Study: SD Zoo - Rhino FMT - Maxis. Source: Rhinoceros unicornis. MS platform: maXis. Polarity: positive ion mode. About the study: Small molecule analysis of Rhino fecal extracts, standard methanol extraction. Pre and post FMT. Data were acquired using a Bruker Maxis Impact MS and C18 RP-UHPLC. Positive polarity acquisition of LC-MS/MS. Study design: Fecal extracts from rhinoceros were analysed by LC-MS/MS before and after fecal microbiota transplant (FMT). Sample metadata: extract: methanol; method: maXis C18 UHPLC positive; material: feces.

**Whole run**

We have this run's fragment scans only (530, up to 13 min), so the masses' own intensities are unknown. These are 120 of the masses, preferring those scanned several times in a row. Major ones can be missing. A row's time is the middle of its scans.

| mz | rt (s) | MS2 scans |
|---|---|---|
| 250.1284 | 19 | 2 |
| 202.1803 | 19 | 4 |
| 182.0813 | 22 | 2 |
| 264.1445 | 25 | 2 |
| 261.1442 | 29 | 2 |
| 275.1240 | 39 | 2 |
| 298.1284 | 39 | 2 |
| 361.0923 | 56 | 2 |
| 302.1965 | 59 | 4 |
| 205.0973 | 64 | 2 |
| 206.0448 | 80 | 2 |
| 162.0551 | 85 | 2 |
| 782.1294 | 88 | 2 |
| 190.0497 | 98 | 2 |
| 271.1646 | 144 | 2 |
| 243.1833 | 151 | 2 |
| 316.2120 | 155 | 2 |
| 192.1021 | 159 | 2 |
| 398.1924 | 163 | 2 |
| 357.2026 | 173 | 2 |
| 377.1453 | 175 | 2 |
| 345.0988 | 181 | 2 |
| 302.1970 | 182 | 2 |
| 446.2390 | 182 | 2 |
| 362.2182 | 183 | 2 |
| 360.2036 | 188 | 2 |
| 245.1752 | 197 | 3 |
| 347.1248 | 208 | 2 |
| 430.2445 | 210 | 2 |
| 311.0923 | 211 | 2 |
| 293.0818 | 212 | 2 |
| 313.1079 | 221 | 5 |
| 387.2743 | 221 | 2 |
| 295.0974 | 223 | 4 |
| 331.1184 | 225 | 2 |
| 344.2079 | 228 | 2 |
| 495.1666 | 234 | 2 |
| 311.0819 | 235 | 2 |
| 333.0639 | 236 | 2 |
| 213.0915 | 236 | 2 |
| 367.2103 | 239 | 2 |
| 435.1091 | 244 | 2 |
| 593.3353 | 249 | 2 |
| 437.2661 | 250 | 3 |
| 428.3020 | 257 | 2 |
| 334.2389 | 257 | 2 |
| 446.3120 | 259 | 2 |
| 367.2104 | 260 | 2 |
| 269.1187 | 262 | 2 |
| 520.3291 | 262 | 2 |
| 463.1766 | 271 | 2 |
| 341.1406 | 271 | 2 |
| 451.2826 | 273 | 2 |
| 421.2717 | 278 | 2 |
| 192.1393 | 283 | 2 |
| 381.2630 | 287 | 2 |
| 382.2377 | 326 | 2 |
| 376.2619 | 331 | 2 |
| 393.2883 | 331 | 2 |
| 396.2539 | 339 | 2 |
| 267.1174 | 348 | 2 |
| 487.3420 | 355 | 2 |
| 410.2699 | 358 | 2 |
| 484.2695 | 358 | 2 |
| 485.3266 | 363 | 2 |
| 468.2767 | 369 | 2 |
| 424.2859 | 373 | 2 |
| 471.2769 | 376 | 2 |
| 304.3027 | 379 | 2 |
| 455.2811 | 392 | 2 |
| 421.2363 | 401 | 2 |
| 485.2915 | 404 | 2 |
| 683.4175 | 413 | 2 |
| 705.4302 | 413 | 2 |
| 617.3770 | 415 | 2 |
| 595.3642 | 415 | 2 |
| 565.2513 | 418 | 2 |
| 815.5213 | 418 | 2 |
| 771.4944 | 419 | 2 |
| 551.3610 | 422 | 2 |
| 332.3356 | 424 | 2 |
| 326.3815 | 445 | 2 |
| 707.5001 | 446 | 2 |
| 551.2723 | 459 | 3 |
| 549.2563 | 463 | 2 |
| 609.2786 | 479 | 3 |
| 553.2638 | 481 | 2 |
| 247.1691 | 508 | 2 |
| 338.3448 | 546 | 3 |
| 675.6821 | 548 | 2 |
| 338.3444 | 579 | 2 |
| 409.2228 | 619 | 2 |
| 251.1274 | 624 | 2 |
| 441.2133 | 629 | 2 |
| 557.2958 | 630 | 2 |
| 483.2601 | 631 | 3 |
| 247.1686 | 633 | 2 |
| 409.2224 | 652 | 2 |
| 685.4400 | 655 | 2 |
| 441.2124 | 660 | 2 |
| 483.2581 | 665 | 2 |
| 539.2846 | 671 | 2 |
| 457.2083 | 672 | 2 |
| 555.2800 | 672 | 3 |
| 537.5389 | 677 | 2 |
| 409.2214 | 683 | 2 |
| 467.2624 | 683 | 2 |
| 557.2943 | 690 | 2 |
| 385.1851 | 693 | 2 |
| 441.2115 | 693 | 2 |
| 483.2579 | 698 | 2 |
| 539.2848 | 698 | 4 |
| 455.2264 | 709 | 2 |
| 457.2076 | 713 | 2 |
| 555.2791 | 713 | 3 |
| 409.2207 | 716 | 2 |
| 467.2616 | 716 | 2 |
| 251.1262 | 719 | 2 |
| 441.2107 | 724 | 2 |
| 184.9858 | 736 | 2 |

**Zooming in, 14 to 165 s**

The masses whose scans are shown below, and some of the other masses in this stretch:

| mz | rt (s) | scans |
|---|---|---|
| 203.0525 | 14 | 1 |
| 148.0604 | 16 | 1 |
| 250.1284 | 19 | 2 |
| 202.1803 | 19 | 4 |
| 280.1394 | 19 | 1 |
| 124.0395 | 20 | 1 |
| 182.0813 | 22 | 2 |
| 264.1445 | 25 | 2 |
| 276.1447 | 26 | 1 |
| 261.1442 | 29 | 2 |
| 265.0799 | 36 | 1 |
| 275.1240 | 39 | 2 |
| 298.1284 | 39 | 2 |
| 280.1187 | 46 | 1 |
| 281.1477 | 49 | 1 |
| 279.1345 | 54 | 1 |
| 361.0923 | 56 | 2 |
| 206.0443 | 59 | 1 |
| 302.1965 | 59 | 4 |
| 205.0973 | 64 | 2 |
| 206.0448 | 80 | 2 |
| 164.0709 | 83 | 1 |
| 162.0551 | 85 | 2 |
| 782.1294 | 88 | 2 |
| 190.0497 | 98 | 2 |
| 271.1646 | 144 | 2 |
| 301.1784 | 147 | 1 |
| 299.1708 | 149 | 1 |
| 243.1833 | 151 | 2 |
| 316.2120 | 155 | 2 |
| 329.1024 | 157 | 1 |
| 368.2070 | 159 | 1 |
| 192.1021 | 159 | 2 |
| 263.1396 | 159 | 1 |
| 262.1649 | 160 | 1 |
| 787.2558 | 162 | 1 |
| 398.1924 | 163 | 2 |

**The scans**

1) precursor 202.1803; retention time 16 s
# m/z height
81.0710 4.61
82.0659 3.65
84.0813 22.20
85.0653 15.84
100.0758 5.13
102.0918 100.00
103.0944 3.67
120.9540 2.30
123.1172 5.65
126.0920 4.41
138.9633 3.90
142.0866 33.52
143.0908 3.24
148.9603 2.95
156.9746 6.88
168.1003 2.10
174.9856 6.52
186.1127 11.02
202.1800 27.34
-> [M+H]+ of C11H23NO2; best candidate, uncertain: 4-Hydroxy-1-(2-hydroxyethyl)-2,2,6,6-tetramethylpiperidine, CC1(C)CC(O)CC(C)(C)N1CCO.
Annotated peaks:
202.1800: C11H24NO2+ (precursor)
123.1172: C9H15+
102.0918: C5H12NO+
100.0758: C5H10NO+
85.0653: C5H9O+
84.0813: C5H10N+
81.0710: C6H9+
Candidates for C11H23NO2 [M+H]+, with the chance of each:
51% 4-Hydroxy-1-(2-hydroxyethyl)-2,2,6,6-tetramethylpiperidine, CC1(C)CC(O)CC(C)(C)N1CCO
3% 1-(2-hydroxyethyl)-2,2,5,5-tetramethylpiperidin-4-ol, CC1(C)CN(CCO)C(C)(C)CC1O
46% not listed

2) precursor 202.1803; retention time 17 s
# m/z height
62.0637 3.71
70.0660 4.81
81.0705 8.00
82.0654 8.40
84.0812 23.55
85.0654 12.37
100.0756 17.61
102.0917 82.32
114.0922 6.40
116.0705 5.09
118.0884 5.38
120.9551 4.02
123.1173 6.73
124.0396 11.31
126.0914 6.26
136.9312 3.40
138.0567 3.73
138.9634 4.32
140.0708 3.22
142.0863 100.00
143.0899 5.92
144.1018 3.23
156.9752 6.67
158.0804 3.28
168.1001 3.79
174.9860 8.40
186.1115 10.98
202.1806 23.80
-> The ion is C11H24NO2+.
Annotated peaks:
202.1806: C11H24NO2+ (precursor)
123.1173: C9H15+
116.0705: C5H10NO2+ (loss of C6H14)
114.0922: C6H12NO+ (loss of C5H12O)
102.0917: C5H12NO+
100.0756: C5H10NO+
85.0654: C5H9O+
84.0812: C5H10N+
82.0654: C5H8N+
81.0705: C6H9+
70.0660: C4H8N+

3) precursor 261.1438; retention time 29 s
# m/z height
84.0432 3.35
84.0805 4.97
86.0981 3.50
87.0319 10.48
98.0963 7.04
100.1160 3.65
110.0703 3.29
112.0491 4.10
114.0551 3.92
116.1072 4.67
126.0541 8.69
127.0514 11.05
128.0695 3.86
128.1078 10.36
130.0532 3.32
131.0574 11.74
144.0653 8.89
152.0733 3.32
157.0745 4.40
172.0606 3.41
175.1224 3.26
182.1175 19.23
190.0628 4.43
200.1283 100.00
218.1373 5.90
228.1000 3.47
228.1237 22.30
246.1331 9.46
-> Ion formula probably C11H21N2O5+.
Annotated peaks:
200.1283: C10H18NO3+ (loss of CH3NO2)
182.1175: C10H16NO2+ (loss of CH5NO3)
144.0653: C6H10NO3+
128.1078: C7H14NO+
127.0514: C5H7N2O2+
126.0541: C6H8NO2+
116.1072: C6H14NO+
98.0963: C6H12N+
84.0805: C5H10N+

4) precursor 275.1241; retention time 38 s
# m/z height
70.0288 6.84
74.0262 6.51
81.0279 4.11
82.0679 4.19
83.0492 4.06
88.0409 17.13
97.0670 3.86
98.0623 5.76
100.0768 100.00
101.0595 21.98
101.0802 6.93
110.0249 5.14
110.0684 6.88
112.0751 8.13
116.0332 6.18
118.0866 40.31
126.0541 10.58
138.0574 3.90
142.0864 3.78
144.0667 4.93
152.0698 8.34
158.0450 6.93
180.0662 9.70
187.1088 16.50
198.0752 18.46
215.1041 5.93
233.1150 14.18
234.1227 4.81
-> Neutral losses: C2H2O to 233.1150. Formula candidates: C11H19N2O6+, score 0.66. Top candidate: [M+H]+ of C11H18N2O6. If C11H19N2O6+: fragment formulas: 233.1150 C9H17N2O5+, 215.1041 C9H15N2O4+, 198.0752 C9H12NO4+, 187.1088 C8H15N2O3+, 180.0662 C9H10NO3+, 158.0450 C6H8NO4+, 144.0667 C6H10NO3+, 126.0541 C6H8NO2+, 118.0866 C5H12NO2+, 112.0751 C6H10NO+, 110.0249 C5H4NO2+, 101.0595 C5H9O2+, 100.0768 C5H10NO+, 88.0409 C3H6NO2+, 83.0492 C5H7O+, 70.0288 C3H4NO+.

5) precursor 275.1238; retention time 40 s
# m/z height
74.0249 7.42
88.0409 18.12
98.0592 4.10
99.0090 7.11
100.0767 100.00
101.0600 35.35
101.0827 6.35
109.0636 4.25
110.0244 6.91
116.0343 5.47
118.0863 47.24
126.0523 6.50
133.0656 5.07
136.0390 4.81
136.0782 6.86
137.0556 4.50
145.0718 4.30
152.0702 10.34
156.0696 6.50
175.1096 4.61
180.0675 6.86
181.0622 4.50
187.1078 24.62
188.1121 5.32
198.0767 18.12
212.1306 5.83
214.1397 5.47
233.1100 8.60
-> Formula candidates: C11H19N2O6+, score 0.64. Top candidate: [M+H]+ of C11H18N2O6. If C11H19N2O6+: fragment formulas: 198.0767 C9H12NO4+, 187.1078 C8H15N2O3+, 181.0622 C8H9N2O3+, 180.0675 C9H10NO3+, 175.1096 C7H15N2O3+, 152.0702 C8H10NO2+, 137.0556 C3H9N2O4+, 136.0390 C7H6NO2+, 133.0656 C9H9O+, 118.0863 C5H12NO2+, 116.0343 C4H6NO3+, 110.0244 C5H4NO2+, 101.0600 C5H9O2+, 100.0767 C5H10NO+, 99.0090 C4H3O3+, 98.0592 C5H8NO+, 88.0409 C3H6NO2+, 74.0249 C2H4NO2+.

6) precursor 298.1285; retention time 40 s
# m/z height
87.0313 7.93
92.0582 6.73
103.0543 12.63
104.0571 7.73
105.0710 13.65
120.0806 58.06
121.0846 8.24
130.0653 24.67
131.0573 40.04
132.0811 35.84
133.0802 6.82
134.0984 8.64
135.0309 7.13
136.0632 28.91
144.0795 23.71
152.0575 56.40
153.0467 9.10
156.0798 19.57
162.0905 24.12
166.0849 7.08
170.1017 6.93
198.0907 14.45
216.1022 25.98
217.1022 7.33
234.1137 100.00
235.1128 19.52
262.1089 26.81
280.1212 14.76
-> Ion C14H20NO6+, likely [M+H]+ of C14H19NO6; structure open. Class: Carboxylic acids and derivatives. This scan alone may not settle the call.
Annotated peaks:
280.1212: C14H18NO5+ (loss of H2O)
262.1089: C14H16NO4+ (loss of 2 H2O)
234.1137: C13H16NO3+ (loss of CH2O2 + H2O)
216.1022: C13H14NO2+
198.0907: C13H12NO+
132.0811: C9H10N+
130.0653: C9H8N+
120.0806: C8H10N+
105.0710: C8H9+
103.0543: C8H7+
Candidates for C14H19NO6 [M+H]+, with the chance of each:
23% O=C(O)C(Cc1ccccc1)NCC1(O)OCC(O)C1O
4% O=CC(NC(Cc1ccccc1)C(=O)O)C(O)C(O)CO (in silico)
73% not listed

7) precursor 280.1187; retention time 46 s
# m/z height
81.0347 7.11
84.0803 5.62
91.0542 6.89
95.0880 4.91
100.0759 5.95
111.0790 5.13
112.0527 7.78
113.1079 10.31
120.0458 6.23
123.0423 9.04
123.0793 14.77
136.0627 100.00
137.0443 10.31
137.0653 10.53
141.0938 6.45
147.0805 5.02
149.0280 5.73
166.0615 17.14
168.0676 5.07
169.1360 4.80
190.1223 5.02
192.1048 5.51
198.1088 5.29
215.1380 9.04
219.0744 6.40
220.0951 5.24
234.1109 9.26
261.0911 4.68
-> By mass alone: 113.1079 C6H13N2+, 91.0542 C7H7+, 84.0803 C5H10N+, 81.0347 C5H5O+.

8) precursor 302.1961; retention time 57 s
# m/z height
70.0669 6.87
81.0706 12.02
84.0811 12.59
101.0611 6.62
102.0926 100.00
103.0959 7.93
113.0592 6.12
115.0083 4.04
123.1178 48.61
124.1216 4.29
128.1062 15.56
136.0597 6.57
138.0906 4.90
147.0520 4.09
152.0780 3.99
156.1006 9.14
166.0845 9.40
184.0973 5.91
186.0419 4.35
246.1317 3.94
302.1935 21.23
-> [M+H]+ of C15H27NO5; best candidate, uncertain: CC1(C)CC(OC(=O)CCC(=O)O)CC(C)(C)N1CCO.
Annotated peaks:
184.0973: C9H14NO3+
138.0906: C8H12NO+
136.0597: C4H10NO4+
128.1062: C7H14NO+
123.1178: C9H15+
113.0592: C6H9O2+
102.0926: C5H12NO+
101.0611: C5H9O2+
84.0811: C5H10N+
81.0706: C6H9+
Candidates for C15H27NO5 [M+H]+, with the chance of each:
62% CC1(C)CC(OC(=O)CCC(=O)O)CC(C)(C)N1CCO
5% CC1(C)CC(O)CC(C)(C)N1CCOC(=O)CCC(=O)O
4% CCON1C(C)(C)CC(OC(=O)CCC(=O)O)CC1(C)C
3% CC(O)N1C(C)(C)CC(OC(=O)CCC(=O)O)CC1(C)C
26% not listed

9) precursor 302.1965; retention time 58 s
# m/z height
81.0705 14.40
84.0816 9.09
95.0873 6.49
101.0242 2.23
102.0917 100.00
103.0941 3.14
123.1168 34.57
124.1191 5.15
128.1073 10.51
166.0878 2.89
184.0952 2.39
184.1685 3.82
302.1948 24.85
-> [M+H]+ of C15H27NO5; best candidate, uncertain: CC1(C)CC(OC(=O)CCC(=O)O)CC(C)(C)N1CCO.
Annotated peaks:
302.1948: C15H28NO5+ (precursor)
128.1073: C7H14NO+
123.1168: C9H15+
102.0917: C5H12NO+
84.0816: C5H10N+
81.0705: C6H9+
Candidates for C15H27NO5 [M+H]+, with the chance of each:
65% CC1(C)CC(OC(=O)CCC(=O)O)CC(C)(C)N1CCO
5% CC1(C)CC(O)CC(C)(C)N1CCOC(=O)CCC(=O)O
4% CCON1C(C)(C)CC(OC(=O)CCC(=O)O)CC1(C)C
3% CC(O)N1C(C)(C)CC(OC(=O)CCC(=O)O)CC1(C)C
23% not listed

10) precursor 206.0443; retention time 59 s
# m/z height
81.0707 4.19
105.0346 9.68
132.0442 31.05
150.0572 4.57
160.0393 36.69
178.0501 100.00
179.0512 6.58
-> [M+H]+ of C10H7NO4; best candidate, uncertain: xanthurenic acid, O=C(O)c1cc(O)c2cccc(O)c2n1. Class: Quinolines and derivatives.
Annotated peaks:
178.0501: C9H8NO3+ (loss of CO)
160.0393: C9H6NO2+ (loss of CH2O2)
132.0442: C8H6NO+ (loss of C2H2O3)
105.0346: C7H5O+
Candidates for C10H7NO4 [M+H]+, with the chance of each:
66% xanthurenic acid, O=C(O)c1cc(O)c2cccc(O)c2n1
4% 6-hydroxykynurenic acid, O=C(O)c1cc(=O)c2cc(O)ccc2[nH]1
30% not listed

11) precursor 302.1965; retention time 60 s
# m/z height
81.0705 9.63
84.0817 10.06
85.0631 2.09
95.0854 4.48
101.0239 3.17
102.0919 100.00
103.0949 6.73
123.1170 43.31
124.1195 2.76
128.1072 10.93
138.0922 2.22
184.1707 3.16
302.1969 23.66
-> [M+H]+ of C15H27NO5; best candidate, uncertain: CC1(C)CC(OC(=O)CCC(=O)O)CC(C)(C)N1CCO.
Annotated peaks:
302.1969: C15H28NO5+ (precursor)
128.1072: C7H14NO+
123.1170: C9H15+
102.0919: C5H12NO+
95.0854: C7H11+
84.0817: C5H10N+
81.0705: C6H9+
Candidates for C15H27NO5 [M+H]+, with the chance of each:
65% CC1(C)CC(OC(=O)CCC(=O)O)CC(C)(C)N1CCO
5% CC1(C)CC(O)CC(C)(C)N1CCOC(=O)CCC(=O)O
4% CCON1C(C)(C)CC(OC(=O)CCC(=O)O)CC1(C)C
3% CC(O)N1C(C)(C)CC(OC(=O)CCC(=O)O)CC1(C)C
23% not listed

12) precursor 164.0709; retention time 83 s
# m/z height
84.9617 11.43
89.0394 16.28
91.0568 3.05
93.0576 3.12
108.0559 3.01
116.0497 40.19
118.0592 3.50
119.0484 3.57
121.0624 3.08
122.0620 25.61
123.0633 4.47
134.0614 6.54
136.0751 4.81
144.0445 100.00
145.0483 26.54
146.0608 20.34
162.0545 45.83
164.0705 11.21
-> Ion C9H10NO2+, likely [M+H]+ of C9H9NO2; structure open.

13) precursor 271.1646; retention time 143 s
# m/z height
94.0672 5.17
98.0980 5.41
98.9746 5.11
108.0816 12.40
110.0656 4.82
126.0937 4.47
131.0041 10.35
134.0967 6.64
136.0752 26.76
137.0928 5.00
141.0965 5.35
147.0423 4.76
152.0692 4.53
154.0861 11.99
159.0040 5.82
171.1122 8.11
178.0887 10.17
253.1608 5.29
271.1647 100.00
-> Ion C13H23N2O4+, likely [M+H]+ of C13H22N2O4; structure open. This scan alone may not settle the call.
Annotated peaks:
271.1647: C13H23N2O4+ (precursor)
171.1122: C8H15N2O2+
154.0861: C8H12NO2+
137.0928: C4H13N2O3+
136.0752: C8H10NO+
134.0967: C9H12N+
108.0816: C7H10N+
98.0980: C6H12N+

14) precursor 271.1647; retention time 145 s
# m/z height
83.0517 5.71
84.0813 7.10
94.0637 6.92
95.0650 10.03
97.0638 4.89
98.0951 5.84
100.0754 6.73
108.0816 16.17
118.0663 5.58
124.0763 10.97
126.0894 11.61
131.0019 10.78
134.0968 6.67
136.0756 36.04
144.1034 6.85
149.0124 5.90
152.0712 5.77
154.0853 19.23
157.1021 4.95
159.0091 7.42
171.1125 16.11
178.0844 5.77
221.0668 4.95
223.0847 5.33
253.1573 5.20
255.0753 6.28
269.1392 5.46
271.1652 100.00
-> Ion C13H23N2O4+, likely [M+H]+ of C13H22N2O4; structure open. This scan alone may not settle the call.
Annotated peaks:
271.1652: C13H23N2O4+ (precursor)
253.1573: C13H21N2O3+ (loss of H2O)
171.1125: C8H15N2O2+
157.1021: C12H13+
152.0712: C8H10NO2+
144.1034: C7H14NO2+
136.0756: C8H10NO+
134.0968: C9H12N+
124.0763: C7H10NO+
118.0663: C8H8N+
108.0816: C7H10N+
100.0754: C5H10NO+
84.0813: C5H10N+

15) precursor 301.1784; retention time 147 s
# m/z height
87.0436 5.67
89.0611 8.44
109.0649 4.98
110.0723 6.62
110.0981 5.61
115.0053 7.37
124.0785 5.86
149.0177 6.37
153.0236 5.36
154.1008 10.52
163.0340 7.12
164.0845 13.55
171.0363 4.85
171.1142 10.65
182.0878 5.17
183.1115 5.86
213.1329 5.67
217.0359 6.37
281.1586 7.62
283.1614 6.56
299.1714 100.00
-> By mass alone: 110.0981 C7H12N+, 89.0611 C4H9O2+, 87.0436 C4H7O2+.

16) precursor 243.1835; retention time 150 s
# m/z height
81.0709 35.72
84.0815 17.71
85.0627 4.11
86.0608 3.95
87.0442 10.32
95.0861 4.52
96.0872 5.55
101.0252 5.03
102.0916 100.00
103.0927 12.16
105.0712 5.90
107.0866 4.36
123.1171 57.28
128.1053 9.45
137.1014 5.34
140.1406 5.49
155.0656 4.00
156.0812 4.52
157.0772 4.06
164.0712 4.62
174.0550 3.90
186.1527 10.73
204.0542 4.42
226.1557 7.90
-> Formula candidates: C11H23N4O2+, score 0.67. Top candidate: [M+H]+ of C11H22N4O2. If C11H23N4O2+: peaks explained: 226.1557 C11H20N3O2+, 123.1171 C9H15+, 107.0866 C8H11+, 105.0712 C8H9+, 102.0916 C5H12NO+, 95.0861 C7H11+, 87.0442 C4H7O2+, 84.0815 C5H10N+, 81.0709 C6H9+.

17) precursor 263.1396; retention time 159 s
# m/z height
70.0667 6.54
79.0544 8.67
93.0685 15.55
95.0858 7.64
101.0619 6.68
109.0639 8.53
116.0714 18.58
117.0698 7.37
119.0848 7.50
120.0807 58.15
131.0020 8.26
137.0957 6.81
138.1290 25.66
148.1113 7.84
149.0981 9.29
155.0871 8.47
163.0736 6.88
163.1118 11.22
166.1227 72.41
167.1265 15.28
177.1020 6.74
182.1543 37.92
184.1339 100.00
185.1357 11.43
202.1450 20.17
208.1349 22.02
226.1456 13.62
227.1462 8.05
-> Ion formula probably C14H19N2O3+.

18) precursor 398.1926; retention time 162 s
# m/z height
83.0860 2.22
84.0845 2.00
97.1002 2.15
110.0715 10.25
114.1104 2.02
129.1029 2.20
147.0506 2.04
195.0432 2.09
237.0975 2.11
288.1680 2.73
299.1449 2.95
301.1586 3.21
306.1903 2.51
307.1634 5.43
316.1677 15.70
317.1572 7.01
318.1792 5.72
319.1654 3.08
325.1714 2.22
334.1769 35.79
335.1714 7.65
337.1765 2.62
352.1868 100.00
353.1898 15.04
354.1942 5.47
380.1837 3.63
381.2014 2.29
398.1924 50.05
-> Ion formula probably C18H28N3O7+.
Annotated peaks:
398.1924: C18H28N3O7+ (precursor)
352.1868: C17H26N3O5+ (loss of CH2O2)
334.1769: C17H24N3O4+ (loss of CH2O2 + H2O)
316.1677: C17H22N3O3+
110.0715: C5H8N3+

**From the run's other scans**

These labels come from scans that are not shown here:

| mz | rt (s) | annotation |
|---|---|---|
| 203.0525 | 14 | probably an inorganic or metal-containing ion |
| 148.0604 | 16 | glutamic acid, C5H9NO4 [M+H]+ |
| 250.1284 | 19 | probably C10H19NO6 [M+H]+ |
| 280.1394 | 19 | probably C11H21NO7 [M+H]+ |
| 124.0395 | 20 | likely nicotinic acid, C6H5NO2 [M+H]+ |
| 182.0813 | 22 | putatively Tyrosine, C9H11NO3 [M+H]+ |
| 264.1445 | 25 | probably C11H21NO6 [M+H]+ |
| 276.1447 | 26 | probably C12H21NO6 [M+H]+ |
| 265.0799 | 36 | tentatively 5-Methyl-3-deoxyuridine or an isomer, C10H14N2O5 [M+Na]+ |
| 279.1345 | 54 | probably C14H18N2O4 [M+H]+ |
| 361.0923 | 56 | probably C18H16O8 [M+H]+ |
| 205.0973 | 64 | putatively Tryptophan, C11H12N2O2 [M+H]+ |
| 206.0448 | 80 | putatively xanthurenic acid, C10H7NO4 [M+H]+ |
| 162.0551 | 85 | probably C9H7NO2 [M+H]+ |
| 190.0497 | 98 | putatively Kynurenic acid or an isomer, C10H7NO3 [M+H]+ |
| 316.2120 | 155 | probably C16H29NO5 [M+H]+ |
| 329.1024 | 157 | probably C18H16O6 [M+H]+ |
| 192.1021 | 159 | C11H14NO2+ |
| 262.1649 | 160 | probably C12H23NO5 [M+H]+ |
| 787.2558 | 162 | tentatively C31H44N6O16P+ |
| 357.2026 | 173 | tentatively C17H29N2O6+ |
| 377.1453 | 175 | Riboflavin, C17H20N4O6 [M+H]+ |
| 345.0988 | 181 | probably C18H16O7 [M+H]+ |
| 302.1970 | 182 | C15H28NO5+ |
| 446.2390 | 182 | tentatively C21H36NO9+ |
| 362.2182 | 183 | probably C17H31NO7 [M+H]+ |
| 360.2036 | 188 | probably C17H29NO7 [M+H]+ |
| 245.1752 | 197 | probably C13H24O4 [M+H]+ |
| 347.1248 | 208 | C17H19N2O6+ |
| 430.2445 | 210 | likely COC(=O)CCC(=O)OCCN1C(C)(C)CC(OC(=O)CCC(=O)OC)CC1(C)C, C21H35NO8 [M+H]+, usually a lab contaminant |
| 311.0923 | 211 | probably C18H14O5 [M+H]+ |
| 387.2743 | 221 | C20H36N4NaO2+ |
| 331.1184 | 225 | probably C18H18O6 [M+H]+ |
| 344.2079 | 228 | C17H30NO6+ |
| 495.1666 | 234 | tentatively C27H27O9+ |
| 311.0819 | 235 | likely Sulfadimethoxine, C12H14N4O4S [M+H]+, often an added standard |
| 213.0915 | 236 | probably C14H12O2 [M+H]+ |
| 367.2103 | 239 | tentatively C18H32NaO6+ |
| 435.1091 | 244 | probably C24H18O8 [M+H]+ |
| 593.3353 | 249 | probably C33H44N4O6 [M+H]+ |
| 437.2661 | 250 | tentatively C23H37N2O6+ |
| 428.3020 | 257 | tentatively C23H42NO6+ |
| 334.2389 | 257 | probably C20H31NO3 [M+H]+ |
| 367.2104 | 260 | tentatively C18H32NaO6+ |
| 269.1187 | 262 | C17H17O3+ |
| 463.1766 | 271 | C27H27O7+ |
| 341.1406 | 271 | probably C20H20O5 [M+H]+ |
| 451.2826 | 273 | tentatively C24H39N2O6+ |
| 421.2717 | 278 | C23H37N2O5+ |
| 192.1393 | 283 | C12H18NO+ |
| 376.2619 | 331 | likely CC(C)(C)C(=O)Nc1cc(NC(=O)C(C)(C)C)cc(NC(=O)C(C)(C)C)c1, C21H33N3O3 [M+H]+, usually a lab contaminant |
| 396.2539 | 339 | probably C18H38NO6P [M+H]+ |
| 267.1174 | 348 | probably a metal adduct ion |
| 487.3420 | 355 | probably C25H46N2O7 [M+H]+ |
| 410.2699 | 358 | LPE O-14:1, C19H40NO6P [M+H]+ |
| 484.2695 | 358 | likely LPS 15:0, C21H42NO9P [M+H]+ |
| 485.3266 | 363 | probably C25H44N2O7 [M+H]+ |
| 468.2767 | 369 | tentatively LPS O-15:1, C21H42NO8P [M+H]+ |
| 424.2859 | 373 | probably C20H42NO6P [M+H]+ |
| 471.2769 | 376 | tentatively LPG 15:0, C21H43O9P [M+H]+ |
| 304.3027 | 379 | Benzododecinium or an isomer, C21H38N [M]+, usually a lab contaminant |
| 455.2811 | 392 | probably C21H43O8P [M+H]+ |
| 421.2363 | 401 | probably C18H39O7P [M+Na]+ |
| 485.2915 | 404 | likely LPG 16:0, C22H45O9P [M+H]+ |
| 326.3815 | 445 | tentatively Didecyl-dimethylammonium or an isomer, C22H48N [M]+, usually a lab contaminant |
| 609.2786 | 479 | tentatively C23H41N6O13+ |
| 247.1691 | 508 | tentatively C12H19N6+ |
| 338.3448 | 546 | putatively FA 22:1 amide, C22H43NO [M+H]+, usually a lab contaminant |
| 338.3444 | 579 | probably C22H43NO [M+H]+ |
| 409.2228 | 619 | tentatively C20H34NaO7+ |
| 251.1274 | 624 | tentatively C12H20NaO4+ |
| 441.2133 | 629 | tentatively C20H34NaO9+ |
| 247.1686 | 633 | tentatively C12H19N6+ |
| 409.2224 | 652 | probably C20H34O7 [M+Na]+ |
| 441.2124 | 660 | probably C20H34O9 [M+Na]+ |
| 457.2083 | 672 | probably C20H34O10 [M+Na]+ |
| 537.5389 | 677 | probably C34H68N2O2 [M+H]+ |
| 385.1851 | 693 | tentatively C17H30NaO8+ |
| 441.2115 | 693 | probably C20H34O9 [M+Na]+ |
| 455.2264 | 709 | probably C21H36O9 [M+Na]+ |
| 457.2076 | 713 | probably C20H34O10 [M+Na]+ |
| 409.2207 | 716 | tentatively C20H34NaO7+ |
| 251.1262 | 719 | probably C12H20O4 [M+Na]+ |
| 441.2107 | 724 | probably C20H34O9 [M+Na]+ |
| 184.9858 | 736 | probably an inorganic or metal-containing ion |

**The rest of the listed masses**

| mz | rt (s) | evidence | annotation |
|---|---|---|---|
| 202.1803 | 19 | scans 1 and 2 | tentatively 4-Hydroxy-1-(2-hydroxyethyl)-2,2,6,6-tetramethylpiperidine, C11H23NO2 [M+H]+, usually a lab contaminant |
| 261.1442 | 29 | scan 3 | tentatively C11H21N2O5+ |
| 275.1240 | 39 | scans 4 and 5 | unknown |
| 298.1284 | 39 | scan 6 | probably C14H19NO6 [M+H]+ |
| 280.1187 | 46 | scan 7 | unknown |
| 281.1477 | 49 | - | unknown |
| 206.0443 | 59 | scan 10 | tentatively xanthurenic acid, C10H7NO4 [M+H]+ |
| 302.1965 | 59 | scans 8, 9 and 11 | tentatively CC1(C)CC(OC(=O)CCC(=O)O)CC(C)(C)N1CCO, C15H27NO5 [M+H]+, usually a lab contaminant |
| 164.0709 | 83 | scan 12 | probably C9H9NO2 [M+H]+ |
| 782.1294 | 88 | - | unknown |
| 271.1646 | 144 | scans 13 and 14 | probably C13H22N2O4 [M+H]+ |
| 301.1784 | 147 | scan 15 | unknown |
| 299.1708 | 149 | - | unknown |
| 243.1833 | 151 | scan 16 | unknown |
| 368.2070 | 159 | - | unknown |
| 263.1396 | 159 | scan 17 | tentatively C14H19N2O3+ |
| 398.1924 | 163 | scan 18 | tentatively C18H28N3O7+ |
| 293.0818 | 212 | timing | probably [M+H-H2O]+ of the molecule that gives 311.0923 (C18H14O5) |
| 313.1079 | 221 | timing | probably [M+H-H2O]+ of the molecule that gives 331.1184 (C18H18O6) |
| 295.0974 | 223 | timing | probably [M+H-2H2O]+ of the molecule that gives 331.1184 (C18H18O6) |
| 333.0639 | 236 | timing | probably [M+Na]+ of the molecule that gives 311.0819 (likely Sulfadimethoxine), often an added standard |
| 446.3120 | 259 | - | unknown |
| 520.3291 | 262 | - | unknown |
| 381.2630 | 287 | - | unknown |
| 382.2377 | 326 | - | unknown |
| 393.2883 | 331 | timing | probably [M+NH4]+ of the molecule that gives 376.2619 (C21H33N3O3), usually a lab contaminant |
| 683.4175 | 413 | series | likely a PEG-type polymer or detergent, in a series 44.026 Da apart in neutral mass |
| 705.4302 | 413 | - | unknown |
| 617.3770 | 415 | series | likely a PEG-type polymer or detergent, in a series 44.026 Da apart in neutral mass |
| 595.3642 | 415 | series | likely a PEG-type polymer or detergent, in a series 44.026 Da apart in neutral mass |
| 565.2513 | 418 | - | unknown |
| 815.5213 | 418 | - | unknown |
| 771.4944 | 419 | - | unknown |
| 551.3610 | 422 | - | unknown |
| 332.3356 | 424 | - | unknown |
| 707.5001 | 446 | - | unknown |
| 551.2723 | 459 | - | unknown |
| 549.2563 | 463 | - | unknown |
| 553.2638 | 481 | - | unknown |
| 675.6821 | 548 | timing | probably [2M+H]+ of the molecule that gives 338.3448 (putatively FA 22:1 amide), usually a lab contaminant |
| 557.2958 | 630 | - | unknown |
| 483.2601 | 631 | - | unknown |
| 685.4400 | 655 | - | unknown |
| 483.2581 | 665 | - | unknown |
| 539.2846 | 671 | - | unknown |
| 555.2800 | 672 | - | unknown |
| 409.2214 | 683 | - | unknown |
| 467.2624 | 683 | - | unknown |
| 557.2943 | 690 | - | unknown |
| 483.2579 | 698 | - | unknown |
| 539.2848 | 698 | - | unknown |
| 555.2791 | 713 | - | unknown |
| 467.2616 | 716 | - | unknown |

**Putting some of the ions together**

- At 211 s, 2 masses probably come from one molecule, C18H14O5: 311.0923 [M+H]+ and 293.0818 [M+H-H2O]+.
- At 225 s, 3 masses probably come from one molecule, C18H18O6: 331.1184 [M+H]+, 313.1079 [M+H-H2O]+ and 295.0974 [M+H-2H2O]+.
- At 235 s, 2 masses probably come from one molecule, likely Sulfadimethoxine (C12H14N4O4S), often an added standard: 311.0819 [M+H]+ and 333.0639 [M+Na]+.
- At 331 s, 2 masses probably come from one molecule, likely CC(C)(C)C(=O)Nc1cc(NC(=O)C(C)(C)C)cc(NC(=O)C(C)(C)C)c1 (C21H33N3O3), usually a lab contaminant: 376.2619 [M+H]+ and 393.2883 [M+NH4]+.
- At 546 s, 2 masses probably come from one molecule, putatively FA 22:1 amide (C22H43NO), usually a lab contaminant: 338.3448 [M+H]+ and 675.6821 [2M+H]+.